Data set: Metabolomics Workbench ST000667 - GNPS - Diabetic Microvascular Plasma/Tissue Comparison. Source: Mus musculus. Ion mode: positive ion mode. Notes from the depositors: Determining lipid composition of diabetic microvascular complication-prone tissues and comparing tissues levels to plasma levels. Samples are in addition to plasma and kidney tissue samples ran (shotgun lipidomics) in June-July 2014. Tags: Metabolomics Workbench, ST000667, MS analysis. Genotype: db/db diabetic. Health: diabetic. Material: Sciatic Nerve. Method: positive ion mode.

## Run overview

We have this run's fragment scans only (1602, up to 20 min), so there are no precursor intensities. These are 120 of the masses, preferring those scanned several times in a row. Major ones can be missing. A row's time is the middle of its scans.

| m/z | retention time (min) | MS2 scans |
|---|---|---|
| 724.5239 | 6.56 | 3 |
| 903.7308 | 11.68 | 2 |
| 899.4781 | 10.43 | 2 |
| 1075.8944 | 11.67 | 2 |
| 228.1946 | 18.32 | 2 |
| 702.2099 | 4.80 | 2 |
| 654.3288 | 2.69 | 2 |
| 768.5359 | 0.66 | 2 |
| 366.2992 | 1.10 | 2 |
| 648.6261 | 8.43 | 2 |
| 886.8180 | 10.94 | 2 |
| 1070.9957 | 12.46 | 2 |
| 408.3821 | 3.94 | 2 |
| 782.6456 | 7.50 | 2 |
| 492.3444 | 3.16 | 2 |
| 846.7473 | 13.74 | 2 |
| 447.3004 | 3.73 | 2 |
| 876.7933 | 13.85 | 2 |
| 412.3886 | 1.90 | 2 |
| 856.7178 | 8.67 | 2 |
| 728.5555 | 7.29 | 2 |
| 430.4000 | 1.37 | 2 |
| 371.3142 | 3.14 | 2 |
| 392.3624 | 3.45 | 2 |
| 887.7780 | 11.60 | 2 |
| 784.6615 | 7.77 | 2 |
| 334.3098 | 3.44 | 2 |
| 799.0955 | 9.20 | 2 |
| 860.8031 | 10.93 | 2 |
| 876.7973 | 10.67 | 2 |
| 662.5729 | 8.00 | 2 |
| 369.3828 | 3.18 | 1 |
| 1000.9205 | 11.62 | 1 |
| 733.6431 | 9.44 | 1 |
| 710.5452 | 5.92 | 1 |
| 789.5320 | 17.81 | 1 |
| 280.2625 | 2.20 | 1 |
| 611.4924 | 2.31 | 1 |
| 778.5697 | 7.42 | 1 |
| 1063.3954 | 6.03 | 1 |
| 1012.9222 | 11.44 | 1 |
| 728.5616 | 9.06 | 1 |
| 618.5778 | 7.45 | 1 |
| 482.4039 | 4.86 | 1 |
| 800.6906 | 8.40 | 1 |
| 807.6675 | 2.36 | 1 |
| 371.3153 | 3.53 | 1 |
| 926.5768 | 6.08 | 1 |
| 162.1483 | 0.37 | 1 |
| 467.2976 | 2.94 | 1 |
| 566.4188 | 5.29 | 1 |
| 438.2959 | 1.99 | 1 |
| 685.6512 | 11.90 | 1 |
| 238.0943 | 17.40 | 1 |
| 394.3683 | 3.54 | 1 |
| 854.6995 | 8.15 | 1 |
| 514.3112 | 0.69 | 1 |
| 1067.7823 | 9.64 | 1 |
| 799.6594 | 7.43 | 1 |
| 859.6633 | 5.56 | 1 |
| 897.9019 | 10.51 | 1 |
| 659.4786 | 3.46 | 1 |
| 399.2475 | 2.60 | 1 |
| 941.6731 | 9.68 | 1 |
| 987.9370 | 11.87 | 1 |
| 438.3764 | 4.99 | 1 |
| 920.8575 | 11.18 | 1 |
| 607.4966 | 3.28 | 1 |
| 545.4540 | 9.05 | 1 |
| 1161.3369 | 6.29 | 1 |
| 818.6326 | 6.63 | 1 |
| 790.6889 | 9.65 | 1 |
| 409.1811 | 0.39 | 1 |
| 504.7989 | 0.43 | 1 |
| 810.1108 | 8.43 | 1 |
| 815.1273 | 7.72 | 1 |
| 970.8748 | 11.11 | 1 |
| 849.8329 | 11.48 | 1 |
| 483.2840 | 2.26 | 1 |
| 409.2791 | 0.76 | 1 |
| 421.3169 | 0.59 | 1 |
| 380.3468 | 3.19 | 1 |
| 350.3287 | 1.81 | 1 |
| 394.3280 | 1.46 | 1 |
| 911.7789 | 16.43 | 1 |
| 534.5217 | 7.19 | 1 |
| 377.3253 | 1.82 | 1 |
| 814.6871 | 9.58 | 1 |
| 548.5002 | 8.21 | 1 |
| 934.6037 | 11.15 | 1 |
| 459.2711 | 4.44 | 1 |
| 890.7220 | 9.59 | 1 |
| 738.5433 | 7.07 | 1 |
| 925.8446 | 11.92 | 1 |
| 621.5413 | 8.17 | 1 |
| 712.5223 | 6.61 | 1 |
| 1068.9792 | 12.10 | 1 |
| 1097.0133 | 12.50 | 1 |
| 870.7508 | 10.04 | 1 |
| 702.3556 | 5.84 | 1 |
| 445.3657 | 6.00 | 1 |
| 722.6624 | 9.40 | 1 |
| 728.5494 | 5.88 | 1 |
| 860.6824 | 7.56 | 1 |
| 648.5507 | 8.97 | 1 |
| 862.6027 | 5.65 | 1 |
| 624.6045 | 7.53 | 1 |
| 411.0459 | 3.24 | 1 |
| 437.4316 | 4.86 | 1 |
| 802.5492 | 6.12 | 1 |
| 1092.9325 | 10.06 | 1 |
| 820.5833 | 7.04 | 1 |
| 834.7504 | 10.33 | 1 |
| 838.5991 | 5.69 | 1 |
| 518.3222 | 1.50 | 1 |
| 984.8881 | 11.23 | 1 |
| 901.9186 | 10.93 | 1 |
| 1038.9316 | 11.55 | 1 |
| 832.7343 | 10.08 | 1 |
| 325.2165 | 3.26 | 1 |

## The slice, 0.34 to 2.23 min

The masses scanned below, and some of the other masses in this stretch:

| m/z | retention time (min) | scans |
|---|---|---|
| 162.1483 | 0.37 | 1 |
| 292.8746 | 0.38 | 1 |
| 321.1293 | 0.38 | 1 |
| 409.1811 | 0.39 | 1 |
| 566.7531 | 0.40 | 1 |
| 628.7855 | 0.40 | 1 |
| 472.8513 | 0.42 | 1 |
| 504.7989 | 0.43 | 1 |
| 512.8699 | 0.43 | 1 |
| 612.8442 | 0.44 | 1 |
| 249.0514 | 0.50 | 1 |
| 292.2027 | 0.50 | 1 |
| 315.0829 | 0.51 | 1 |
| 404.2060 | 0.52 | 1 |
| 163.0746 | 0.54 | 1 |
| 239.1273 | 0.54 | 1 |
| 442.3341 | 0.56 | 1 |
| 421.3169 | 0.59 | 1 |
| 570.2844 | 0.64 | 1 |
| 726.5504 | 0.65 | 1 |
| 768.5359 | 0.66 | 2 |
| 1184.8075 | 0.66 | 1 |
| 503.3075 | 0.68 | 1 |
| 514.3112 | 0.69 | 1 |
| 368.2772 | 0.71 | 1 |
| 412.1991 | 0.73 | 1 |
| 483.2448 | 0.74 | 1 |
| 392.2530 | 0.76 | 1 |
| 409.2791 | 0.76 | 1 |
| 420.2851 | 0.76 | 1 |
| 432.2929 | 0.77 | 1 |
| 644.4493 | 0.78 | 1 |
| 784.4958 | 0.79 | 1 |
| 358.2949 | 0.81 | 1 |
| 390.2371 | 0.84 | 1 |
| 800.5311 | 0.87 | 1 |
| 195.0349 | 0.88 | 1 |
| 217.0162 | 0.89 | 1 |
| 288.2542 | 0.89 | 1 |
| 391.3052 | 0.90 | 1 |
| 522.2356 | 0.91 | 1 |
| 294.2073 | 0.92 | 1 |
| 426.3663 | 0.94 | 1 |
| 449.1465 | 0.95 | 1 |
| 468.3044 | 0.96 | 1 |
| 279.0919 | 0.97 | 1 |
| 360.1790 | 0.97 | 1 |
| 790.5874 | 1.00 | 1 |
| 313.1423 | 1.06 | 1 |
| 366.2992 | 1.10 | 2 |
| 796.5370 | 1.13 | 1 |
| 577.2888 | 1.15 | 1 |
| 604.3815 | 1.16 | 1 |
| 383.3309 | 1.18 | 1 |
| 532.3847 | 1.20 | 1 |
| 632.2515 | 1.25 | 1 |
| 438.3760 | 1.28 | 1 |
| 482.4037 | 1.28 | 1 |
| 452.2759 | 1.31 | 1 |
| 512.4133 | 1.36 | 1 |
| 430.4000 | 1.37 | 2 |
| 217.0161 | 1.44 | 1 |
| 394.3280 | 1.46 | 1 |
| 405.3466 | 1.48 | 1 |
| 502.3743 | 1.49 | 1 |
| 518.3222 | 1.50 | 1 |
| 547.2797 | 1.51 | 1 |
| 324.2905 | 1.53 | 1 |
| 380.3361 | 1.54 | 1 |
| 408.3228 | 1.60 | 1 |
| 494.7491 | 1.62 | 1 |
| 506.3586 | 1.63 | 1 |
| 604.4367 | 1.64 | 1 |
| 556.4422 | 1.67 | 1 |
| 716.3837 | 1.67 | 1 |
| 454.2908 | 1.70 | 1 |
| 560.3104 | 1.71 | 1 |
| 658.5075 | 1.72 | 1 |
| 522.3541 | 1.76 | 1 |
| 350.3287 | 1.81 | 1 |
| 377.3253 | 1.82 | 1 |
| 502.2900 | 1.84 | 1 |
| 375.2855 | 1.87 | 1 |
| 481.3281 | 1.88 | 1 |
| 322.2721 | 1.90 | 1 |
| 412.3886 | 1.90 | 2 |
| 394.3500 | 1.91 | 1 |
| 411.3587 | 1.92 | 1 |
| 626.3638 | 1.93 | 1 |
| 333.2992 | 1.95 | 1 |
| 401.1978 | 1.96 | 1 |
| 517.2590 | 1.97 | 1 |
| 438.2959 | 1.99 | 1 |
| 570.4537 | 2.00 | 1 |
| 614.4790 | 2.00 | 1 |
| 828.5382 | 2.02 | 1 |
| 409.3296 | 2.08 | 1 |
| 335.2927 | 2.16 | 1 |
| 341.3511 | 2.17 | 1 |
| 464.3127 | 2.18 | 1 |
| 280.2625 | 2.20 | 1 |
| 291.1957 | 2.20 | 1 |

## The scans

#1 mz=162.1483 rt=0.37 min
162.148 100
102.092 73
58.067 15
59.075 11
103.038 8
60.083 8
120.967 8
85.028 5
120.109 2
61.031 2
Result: The ion is C8H20NO2+.
Structure candidates for C8H20NO2 [M]+, most likely first:
  CCCOC(O)C[N+](C)(C)C (in silico) (14%)
  CC(C)OC(O)C[N+](C)(C)C (in silico) (7%)
  2,4-dihydroxypentyl(trimethyl)azanium, CC(O)CC(O)C[N+](C)(C)C (4%)
  something else (75%)
Annotated peaks:
  162.148: C8H20NO2+ (precursor)
  102.092: C5H12NO+ (loss of C3H8O)

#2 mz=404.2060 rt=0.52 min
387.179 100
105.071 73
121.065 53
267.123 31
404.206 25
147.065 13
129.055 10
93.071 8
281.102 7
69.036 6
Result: C22H30NO6+; most likely C22H26O6 as [M+NH4]+. No structure assigned.
Structure candidates for C22H26O6 [M+NH4]+, most likely first:
  Cc1ccc(C2OC3COC(c4ccc(C)cc4)OC3C(C(O)CO)O2)cc1 (47%)
  Cc1cccc(C2OC3COC(c4cccc(C)c4)OC3C(C(O)CO)O2)c1 (6%)
  Cc1ccccc1C1OC2COC(c3ccccc3C)OC2C(C(O)CO)O1 (5%)
  Cc1ccc(C2OCC(C3OC(c4ccc(C)cc4)OC3C(O)CO)O2)cc1 (4%)
  something else (38%)
Annotated peaks:
  404.206: C22H30NO6+ (precursor)
  387.179: C22H27O6+ (loss of NH3)
  281.102: C14H17O6+
  267.123: C14H19O5+
  147.065: C6H11O4+
  129.055: C6H9O3+
  121.065: C8H9O+

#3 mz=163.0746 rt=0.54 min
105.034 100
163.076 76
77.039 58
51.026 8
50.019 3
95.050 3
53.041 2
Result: The ion is C10H11O2+. May be an in-source fragment.
Annotated peaks:
  163.076: C10H11O2+ (precursor)
  105.034: C7H5O+ (loss of C3H6O)
  77.039: C6H5+ (loss of C4H6O2)

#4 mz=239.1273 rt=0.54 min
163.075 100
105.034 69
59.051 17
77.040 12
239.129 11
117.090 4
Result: C13H19O4+; most likely C13H18O4 as [M+H]+. No structure assigned. Likely class: Benzene and substituted derivatives.
Annotated peaks:
  239.129: C13H19O4+ (precursor)
  163.075: C10H11O2+ (loss of C3H8O2)
  117.090: C6H13O2+
  105.034: C7H5O+
  77.040: C6H5+

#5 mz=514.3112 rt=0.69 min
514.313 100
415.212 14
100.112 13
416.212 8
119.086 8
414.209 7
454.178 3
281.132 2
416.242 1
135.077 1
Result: Fragments with one fitting formula: 119.086 C9H11+, 100.112 C6H14N+. Formula: undetermined. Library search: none.

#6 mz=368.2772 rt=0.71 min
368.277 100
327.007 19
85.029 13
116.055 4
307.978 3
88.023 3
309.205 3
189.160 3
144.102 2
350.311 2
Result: [M+H]+ of CAR 14:2, C21H37NO4 (rule-based lipid annotation). The chain is known only by its carbons and double bonds.
Annotated peaks:
  368.277: C21H38NO4+ (precursor)
  309.205: C18H29O4+ (loss of C3H9N)
  144.102: C7H14NO2+
  85.029: C4H5O2+

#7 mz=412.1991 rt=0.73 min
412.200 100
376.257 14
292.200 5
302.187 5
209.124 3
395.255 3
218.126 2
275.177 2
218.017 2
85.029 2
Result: Losses from the precursor: C8H13NO5 to 209.124. Fragments with one fitting formula: 85.029 C4H5O2+. Formula: undetermined. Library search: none.

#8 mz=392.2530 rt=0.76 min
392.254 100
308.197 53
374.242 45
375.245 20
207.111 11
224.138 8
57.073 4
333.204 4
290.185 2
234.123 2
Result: C21H34N3O4+; most likely C21H33N3O4 as [M+H]+. No structure assigned. Likely class: Benzene and substituted derivatives.
Structure candidates for C21H33N3O4 [M+H]+, most likely first:
  CC(C)(C)C(=O)Nc1cc(NC(=O)C(C)(C)C)c(O)c(NC(=O)C(C)(C)C)c1 (in silico) (4%)
  CC(C)CC(=O)Nc1cc(NC(=O)CC(C)C)c(O)c(NC(=O)CC(C)C)c1 (in silico) (4%)
  CCCCC(=O)Nc1cc(NC(=O)CCCC)c(O)c(NC(=O)CCCC)c1 (in silico) (3%)
  something else (89%)
Annotated peaks:
  392.254: C21H34N3O4+ (precursor)
  374.242: C21H32N3O3+ (loss of H2O)
  308.197: C16H26N3O3+ (loss of C5H8O)
  290.185: C16H24N3O2+
  224.138: C11H18N3O2+

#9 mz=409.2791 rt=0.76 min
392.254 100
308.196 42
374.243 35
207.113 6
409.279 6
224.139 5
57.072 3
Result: Comes out with scan 8, and together they fit one molecule, C21H33N3O4, as [M+H]+ there and [M+NH4]+ here. The ion is then C21H37N4O4+.
Annotated peaks:
  409.279: C21H37N4O4+ (precursor)
  392.254: C21H34N3O4+ (loss of NH3)
  374.243: C21H32N3O3+ (loss of H2O + NH3)
  308.196: C16H26N3O3+
  224.139: C11H18N3O2+
  207.113: C11H15N2O2+

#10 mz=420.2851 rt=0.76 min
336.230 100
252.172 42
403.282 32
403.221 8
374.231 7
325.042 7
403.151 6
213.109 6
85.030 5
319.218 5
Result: Best ion formula, uncertain: C23H38N3O4+.
Annotated peaks:
  403.282: C23H37N3O3+•
  374.231: C22H32NO4+ (loss of CH6N2)
  336.230: C18H30N3O3+ (loss of C5H8O)
  319.218: C22H27N2+
  252.172: C13H22N3O2+

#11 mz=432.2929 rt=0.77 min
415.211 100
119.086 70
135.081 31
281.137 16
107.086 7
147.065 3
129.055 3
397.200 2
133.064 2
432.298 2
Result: Fragments with one fitting formula: 119.086 C9H11+, 107.086 C8H11+. Formula: undetermined. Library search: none.

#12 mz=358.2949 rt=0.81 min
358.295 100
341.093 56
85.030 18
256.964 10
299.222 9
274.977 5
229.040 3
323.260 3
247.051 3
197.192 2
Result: The ion is C20H40NO4+.

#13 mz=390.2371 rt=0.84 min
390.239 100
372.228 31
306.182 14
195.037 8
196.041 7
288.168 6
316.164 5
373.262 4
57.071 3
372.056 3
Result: Best ion formula, uncertain: C21H32N3O4+.
Annotated peaks:
  390.239: C21H32N3O4+ (precursor)
  372.228: C21H30N3O3+ (loss of H2O)
  316.164: C17H22N3O3+ (loss of C4H10O)
  306.182: C16H24N3O3+ (loss of C5H8O)
  57.071: C4H9+

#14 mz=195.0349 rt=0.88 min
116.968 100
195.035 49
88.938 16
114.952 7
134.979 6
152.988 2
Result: Likely inorganic or metal-containing ion.

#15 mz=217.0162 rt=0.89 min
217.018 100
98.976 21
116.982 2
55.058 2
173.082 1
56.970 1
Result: Likely inorganic or metal-containing ion. This scan alone may not settle the call.

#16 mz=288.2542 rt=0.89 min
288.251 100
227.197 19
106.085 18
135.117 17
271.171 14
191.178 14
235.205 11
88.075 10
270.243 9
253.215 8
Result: Fragments with one fitting formula: 106.085 C4H12NO2+, 88.075 C4H10NO+. Formula: undetermined. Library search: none.

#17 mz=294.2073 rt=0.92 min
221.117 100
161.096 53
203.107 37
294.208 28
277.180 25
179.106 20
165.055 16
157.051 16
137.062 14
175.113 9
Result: The ion is C17H28NO3+. This scan alone may not settle the call.
Annotated peaks:
  294.208: C17H28NO3+ (precursor)
  277.180: C17H25O3+ (loss of NH3)
  221.117: C13H17O3+ (loss of C4H11N)
  179.106: C11H15O2+
  165.055: C9H9O3+
  161.096: C11H13O+

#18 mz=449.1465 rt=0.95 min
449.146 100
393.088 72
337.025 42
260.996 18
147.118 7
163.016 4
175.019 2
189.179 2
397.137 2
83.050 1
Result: [M+H]+ of C19H30O8P2; best candidate, uncertain: CC(C)(C)c1ccc(OP2(=O)OCC3(COP(=O)(O)OC3)CO2)c(C(C)(C)C)c1.
Structure candidates for C19H30O8P2 [M+H]+, most likely first:
  CC(C)(C)c1ccc(OP2(=O)OCC3(COP(=O)(O)OC3)CO2)c(C(C)(C)C)c1 (51%)
  something else (49%)
Annotated peaks:
  449.146: C19H31O8P2+ (precursor)
  393.088: C15H23O8P2+ (loss of C4H8)
  337.025: C11H15O8P2+
  163.016: C5H8O4P+

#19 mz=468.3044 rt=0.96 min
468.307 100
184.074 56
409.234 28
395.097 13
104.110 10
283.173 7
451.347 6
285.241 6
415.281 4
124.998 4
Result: The ion is C22H47NO7P+. Likely class: Glycerophospholipids. This scan alone may not settle the call.
Annotated peaks:
  468.307: C22H47NO7P+ (precursor)
  415.281: C19H44O7P+ (loss of C3H3N)
  409.234: C19H38O7P+ (loss of C3H9N)
  285.241: C17H33O3+
  184.074: C5H15NO4P+

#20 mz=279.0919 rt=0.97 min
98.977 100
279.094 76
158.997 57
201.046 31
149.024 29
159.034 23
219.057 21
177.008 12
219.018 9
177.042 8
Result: The ion is C18H16OP+. Some main peaks are unassigned, so the spectrum may be mixed.

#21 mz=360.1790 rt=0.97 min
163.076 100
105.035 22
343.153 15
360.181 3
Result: [M+NH4]+ of C20H22O5; a weak lead is Di(propylene glycol) dibenzoate, CC(COCC(C)OC(=O)c1ccccc1)OC(=O)c1ccccc1 or something close to it.
Structure candidates for C20H22O5 [M+NH4]+, most likely first:
  Di(propylene glycol) dibenzoate, CC(COCC(C)OC(=O)c1ccccc1)OC(=O)c1ccccc1 (40%)
  3-(3-benzoyloxypropoxy)propyl benzoate, O=C(OCCCOCCCOC(=O)c1ccccc1)c1ccccc1 (8%)
  2-(2-benzoyloxypropoxy)propyl benzoate, CC(COC(=O)c1ccccc1)OCC(C)OC(=O)c1ccccc1 (4%)
  2-(1-benzoyloxypropan-2-yloxy)propyl benzoate, CC(COC(=O)c1ccccc1)OC(C)COC(=O)c1ccccc1 (3%)
  something else (45%)
Annotated peaks:
  360.181: C20H26NO5+ (precursor)
  343.153: C20H23O5+ (loss of NH3)
  163.076: C10H11O2+

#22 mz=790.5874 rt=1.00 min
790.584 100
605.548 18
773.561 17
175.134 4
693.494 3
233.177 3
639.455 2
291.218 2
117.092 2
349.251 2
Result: C39H84NO14+; most likely C39H80O14 as [M+NH4]+. No structure assigned.
Structure candidates for C39H80O14 [M+NH4]+, most likely first:
  CC(O)COC(C)COC(C)COC(C)COC(C)COC(C)COC(C)COC(C)COC(C)COC(C)COC(C)COC(C)COC(C)CO (50%)
  something else (50%)
Annotated peaks:
  790.584: C39H84NO14+ (precursor)
  773.561: C39H81O14+ (loss of NH3)
  349.251: C25H33O+
  291.218: C15H31O5+
  233.177: C15H23NO+•
  175.134: C9H19O3+
  117.092: C6H13O2+

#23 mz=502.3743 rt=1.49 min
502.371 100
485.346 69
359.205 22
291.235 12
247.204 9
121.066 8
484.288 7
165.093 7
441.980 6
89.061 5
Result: C27H52NO7+; most likely C27H48O7 as [M+NH4]+. No structure assigned. This scan alone may not settle the call.
Structure candidates for C27H48O7 [M+NH4]+, most likely first:
  CCCCCCCCCc1ccc(OCCOCCOCCOCCOCCOCCO)cc1 (27%)
  CCCCCCC(C)(C)c1ccc(OCCOCCOCCOCCOCCOCCO)cc1 (4%)
  CCC(C)CCC(CC)c1ccc(OCCOCCOCCOCCOCCOCCO)cc1 (3%)
  something else (66%)
Annotated peaks:
  502.371: C27H52NO7+ (precursor)
  485.346: C27H49O7+ (loss of NH3)
  359.205: C18H31O7+
  121.066: C8H9O+

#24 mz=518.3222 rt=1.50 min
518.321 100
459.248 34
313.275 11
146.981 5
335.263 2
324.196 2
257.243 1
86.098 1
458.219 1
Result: Tentatively the lipid LPC 16:0 (C24H50NO7P, [M+Na]+).
Annotated peaks:
  518.321: C24H50NNaO7P+ (precursor)
  459.248: C21H41NaO7P+ (loss of C3H9N)
  313.275: C19H37O3+

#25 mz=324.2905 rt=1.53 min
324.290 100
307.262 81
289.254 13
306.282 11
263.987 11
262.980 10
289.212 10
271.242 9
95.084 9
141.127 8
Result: Best ion formula, uncertain: C20H38NO2+. This scan alone may not settle the call.
Annotated peaks:
  324.290: C20H38NO2+ (precursor)
  307.262: C20H35O2+ (loss of NH3)
  289.254: C20H33O+ (loss of H2O + NH3)
  271.242: C20H31+ (loss of 2 H2O + NH3)
  141.127: C9H17O+

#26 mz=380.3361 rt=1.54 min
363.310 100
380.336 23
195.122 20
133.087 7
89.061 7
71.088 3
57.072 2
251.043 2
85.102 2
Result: [M+NH4]+ of C20H42O5; probably 3,6,9,12-Tetraoxatetracosan-1-ol, CCCCCCCCCCCCOCCOCCOCCOCCO or a near isomer. Likely class: Organooxygen compounds.
Annotated peaks:
  380.336: C20H46NO5+ (precursor)
  363.310: C20H43O5+ (loss of NH3)
  195.122: C8H19O5+

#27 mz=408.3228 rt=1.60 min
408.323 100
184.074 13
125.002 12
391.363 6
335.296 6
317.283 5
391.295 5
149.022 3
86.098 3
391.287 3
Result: The ion is C21H47NO4P+.

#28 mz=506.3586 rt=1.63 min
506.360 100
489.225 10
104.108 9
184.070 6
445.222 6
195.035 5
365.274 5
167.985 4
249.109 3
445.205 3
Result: The ion is C26H53NO6P+.

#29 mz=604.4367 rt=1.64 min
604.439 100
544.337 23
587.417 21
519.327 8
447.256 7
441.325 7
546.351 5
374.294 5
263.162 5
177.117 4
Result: Formula: undetermined. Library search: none.

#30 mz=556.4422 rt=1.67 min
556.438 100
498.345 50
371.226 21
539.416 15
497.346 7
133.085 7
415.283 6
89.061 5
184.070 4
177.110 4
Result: The ion is C28H62NO9+. This scan alone may not settle the call.

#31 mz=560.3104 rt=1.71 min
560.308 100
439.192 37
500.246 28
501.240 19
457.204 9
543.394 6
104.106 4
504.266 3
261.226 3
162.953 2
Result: Best ion formula, uncertain: C26H52KNO7P+.

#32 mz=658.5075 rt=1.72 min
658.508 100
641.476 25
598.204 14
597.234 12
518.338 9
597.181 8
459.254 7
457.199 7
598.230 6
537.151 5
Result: Best ion formula, uncertain: C33H72NO11+. This scan alone may not settle the call.

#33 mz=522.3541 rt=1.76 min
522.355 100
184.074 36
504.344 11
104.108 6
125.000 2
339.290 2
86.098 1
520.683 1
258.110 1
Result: Lipid: LPC 18:1 (C26H52NO7P, [M+H]+). Double-bond position and branching are not determined.
Annotated peaks:
  522.355: C26H53NO7P+ (precursor)
  504.344: C26H51NO6P+ (loss of H2O)
  339.290: C21H39O3+
  184.074: C5H15NO4P+
  125.000: C2H6O4P+
  104.108: C5H14NO+

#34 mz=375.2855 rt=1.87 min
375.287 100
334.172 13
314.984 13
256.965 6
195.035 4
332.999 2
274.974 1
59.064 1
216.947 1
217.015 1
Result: The ion is C22H40NaO3+. This ion alone may not settle the call.

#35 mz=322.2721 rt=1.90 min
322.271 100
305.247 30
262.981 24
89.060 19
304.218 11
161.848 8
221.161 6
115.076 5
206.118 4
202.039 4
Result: Losses from the precursor: NH3 to 305.247. Fragments with one fitting formula: 89.060 C4H9O2+. Commonly read as 89.060 (polyethylene glycol unit), though other structures fit. Formula: undetermined. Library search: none.

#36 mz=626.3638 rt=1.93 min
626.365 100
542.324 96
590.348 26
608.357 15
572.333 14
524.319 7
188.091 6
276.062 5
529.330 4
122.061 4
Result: Losses from the precursor: H2O to 608.357, 2 H2O to 590.348, 3 H2O to 572.333. Formula: undetermined. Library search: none.

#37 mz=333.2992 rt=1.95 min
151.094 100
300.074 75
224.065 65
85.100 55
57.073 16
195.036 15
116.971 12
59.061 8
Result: Fragments with one fitting formula: 85.100 C6H13+, 59.061 C2H7N2+. Formula: undetermined. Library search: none.

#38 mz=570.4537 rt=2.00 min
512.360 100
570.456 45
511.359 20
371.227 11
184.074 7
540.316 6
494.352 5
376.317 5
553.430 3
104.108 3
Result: C29H64NO9+; most likely C29H60O9 as [M+NH4]+. No structure assigned. Some main peaks are unassigned, so the spectrum may be mixed.

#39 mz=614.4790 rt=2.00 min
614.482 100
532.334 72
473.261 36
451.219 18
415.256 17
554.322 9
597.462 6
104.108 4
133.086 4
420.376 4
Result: Best ion formula, uncertain: C31H68NO10+. This scan alone may not settle the call.

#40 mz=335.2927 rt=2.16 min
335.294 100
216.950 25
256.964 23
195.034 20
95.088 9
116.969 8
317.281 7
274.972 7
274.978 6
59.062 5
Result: Best ion formula, uncertain: C22H39O2+.

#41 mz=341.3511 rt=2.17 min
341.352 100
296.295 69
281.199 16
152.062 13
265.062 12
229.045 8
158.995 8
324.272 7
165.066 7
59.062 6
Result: Best ion formula, uncertain: C21H45N2O+. Likely class: Fatty Acyls.
Structure candidates for C21H44N2O [M+H]+, most likely first:
  N-[3-(dimethylamino)propyl]hexadecanamide, CCCCCCCCCCCCCCCC(=O)NCCCN(C)C (40%)
  something else (60%)
Annotated peaks:
  341.352: C21H45N2O+ (precursor)
  296.295: C19H38NO+ (loss of C2H7N)

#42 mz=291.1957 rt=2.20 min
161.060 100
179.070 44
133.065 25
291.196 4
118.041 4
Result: C18H26O3, seen as [M+H]+. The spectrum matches Octinoxate, CCCCC(CC)COC(=O)C=Cc1ccc(OC)cc1 (MSI level 2). No standard was run, so an isomer is possible. Belongs to Phenylpropanoids and polyketides > Cinnamic acids and derivatives.
Annotated peaks:
  291.196: C18H27O3+ (precursor)
  179.070: C10H11O3+ (*OC(=O)C=Cc1ccc(OC)cc1)
  161.060: C10H9O2+ (*C(=O)C=Cc1ccc(OC)cc1)
  133.065: C9H9O+ (*C=Cc1ccc(OC)cc1)

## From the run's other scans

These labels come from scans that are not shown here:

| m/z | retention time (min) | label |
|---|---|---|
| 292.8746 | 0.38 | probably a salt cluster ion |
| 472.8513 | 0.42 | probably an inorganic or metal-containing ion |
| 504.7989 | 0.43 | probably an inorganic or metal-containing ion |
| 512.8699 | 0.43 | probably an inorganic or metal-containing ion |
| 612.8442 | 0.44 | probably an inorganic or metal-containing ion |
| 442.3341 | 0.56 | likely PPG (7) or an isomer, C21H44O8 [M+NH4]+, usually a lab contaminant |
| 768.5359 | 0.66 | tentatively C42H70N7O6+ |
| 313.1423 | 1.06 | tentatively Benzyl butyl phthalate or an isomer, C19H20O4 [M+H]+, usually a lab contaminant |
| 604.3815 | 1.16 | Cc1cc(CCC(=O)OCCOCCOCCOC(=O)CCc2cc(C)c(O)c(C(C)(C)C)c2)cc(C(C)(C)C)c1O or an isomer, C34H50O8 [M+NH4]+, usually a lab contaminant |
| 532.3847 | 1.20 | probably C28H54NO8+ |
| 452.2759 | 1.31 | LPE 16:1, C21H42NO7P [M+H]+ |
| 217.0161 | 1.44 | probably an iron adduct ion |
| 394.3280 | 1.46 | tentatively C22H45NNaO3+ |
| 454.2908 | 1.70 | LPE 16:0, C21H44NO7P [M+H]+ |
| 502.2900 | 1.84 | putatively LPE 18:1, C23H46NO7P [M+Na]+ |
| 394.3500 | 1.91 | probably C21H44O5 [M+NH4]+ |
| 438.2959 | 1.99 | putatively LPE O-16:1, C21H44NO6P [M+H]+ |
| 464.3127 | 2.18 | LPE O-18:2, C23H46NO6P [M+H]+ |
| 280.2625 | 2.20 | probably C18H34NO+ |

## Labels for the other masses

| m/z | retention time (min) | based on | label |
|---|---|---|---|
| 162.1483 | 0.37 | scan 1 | C8H20NO2+ |
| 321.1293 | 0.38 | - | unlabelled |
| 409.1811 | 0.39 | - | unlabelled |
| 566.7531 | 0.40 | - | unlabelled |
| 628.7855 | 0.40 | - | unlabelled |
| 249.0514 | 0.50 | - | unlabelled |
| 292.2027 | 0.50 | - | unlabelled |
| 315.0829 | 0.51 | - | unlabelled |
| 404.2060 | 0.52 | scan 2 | probably C22H26O6 [M+NH4]+ |
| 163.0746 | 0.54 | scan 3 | C10H11O2+ |
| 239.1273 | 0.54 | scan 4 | probably C13H18O4 [M+H]+ |
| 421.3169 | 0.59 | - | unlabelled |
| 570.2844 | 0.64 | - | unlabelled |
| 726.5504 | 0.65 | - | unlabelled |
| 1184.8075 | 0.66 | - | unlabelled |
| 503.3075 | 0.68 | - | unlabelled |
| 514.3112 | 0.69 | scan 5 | unlabelled |
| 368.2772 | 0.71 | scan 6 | CAR 14:2, C21H37NO4 [M+H]+ |
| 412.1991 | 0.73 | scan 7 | unlabelled |
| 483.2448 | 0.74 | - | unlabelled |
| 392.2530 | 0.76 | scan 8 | probably C21H33N3O4 [M+H]+ |
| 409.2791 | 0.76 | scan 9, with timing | probably [M+NH4]+ of the molecule that gives 392.2530 (C21H33N3O4) |
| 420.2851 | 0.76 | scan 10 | tentatively C23H38N3O4+ |
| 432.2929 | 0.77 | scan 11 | unlabelled |
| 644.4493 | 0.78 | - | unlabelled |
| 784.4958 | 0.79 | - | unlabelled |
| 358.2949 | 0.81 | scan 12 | probably C20H40NO4+ |
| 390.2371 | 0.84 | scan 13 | tentatively C21H32N3O4+ |
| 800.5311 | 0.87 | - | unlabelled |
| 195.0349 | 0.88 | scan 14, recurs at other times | probably an inorganic or metal-containing ion (perhaps background, or a peak's tail) |
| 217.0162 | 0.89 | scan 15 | probably an inorganic or metal-containing ion |
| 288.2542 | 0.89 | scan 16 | unlabelled |
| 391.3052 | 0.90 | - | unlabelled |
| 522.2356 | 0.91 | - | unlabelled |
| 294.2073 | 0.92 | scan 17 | probably C17H28NO3+ |
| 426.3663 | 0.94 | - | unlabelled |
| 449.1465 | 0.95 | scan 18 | tentatively CC(C)(C)c1ccc(OP2(=O)OCC3(COP(=O)(O)OC3)CO2)c(C(C)(C)C)c1, C19H30O8P2 [M+H]+, usually a lab contaminant |
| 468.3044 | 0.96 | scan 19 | probably C22H47NO7P+ |
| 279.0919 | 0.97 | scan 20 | probably C18H16OP+ (the spectrum may be mixed) |
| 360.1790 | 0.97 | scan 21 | tentatively Di(propylene glycol) dibenzoate or an isomer, C20H22O5 [M+NH4]+, usually a lab contaminant |
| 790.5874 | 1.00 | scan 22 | probably C39H80O14 [M+NH4]+ |
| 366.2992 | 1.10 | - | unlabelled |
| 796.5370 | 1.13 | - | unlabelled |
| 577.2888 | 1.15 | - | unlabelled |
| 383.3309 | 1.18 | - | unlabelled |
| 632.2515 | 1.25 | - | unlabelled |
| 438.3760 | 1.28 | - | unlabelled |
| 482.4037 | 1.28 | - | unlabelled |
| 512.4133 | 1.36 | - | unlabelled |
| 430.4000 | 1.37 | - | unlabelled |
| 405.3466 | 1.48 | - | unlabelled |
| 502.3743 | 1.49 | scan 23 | probably C27H48O7 [M+NH4]+ |
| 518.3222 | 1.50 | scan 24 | tentatively LPC 16:0, C24H50NO7P [M+Na]+ |
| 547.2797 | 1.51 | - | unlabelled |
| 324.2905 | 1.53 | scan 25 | tentatively C20H38NO2+ |
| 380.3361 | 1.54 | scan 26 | likely 3,6,9,12-Tetraoxatetracosan-1-ol or an isomer, C20H42O5 [M+NH4]+, usually a lab contaminant |
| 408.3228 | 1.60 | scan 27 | probably C21H47NO4P+ |
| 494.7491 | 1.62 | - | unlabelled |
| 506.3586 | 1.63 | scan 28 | probably C26H53NO6P+ |
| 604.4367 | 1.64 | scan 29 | unlabelled |
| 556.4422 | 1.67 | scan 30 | probably C28H62NO9+ |
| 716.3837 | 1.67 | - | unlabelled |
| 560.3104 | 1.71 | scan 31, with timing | probably [M+K]+ of the molecule that gives 522.3541 (LPC 18:1) |
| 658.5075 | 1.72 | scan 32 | tentatively C33H72NO11+ |
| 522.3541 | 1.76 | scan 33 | LPC 18:1, C26H52NO7P [M+H]+ |
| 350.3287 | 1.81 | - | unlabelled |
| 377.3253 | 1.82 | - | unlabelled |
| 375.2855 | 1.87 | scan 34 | probably C22H40NaO3+ |
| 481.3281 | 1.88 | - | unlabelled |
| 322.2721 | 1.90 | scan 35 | unlabelled |
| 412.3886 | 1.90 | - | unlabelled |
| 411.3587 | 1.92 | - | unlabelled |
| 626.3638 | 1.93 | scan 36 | unlabelled |
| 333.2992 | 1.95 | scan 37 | unlabelled |
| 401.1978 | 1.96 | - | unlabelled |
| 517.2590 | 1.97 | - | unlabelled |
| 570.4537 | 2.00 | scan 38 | probably C29H60O9 [M+NH4]+ (the spectrum may be mixed) |
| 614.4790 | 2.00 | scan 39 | tentatively C31H68NO10+ |
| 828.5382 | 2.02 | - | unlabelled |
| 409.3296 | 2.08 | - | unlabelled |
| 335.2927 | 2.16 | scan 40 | tentatively C22H39O2+ |
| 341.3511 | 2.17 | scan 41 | tentatively C21H45N2O+ |
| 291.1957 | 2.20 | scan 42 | putatively Octinoxate, C18H26O3 [M+H]+, usually a lab contaminant |

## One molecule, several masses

- At 0.76 min, 2 masses probably come from one molecule, C21H33N3O4: 392.2530 [M+H]+ and 409.2791 [M+NH4]+.
- At 1.76 min, 2 masses probably come from one molecule, LPC 18:1 (C26H52NO7P): 522.3541 [M+H]+ and 560.3104 [M+K]+.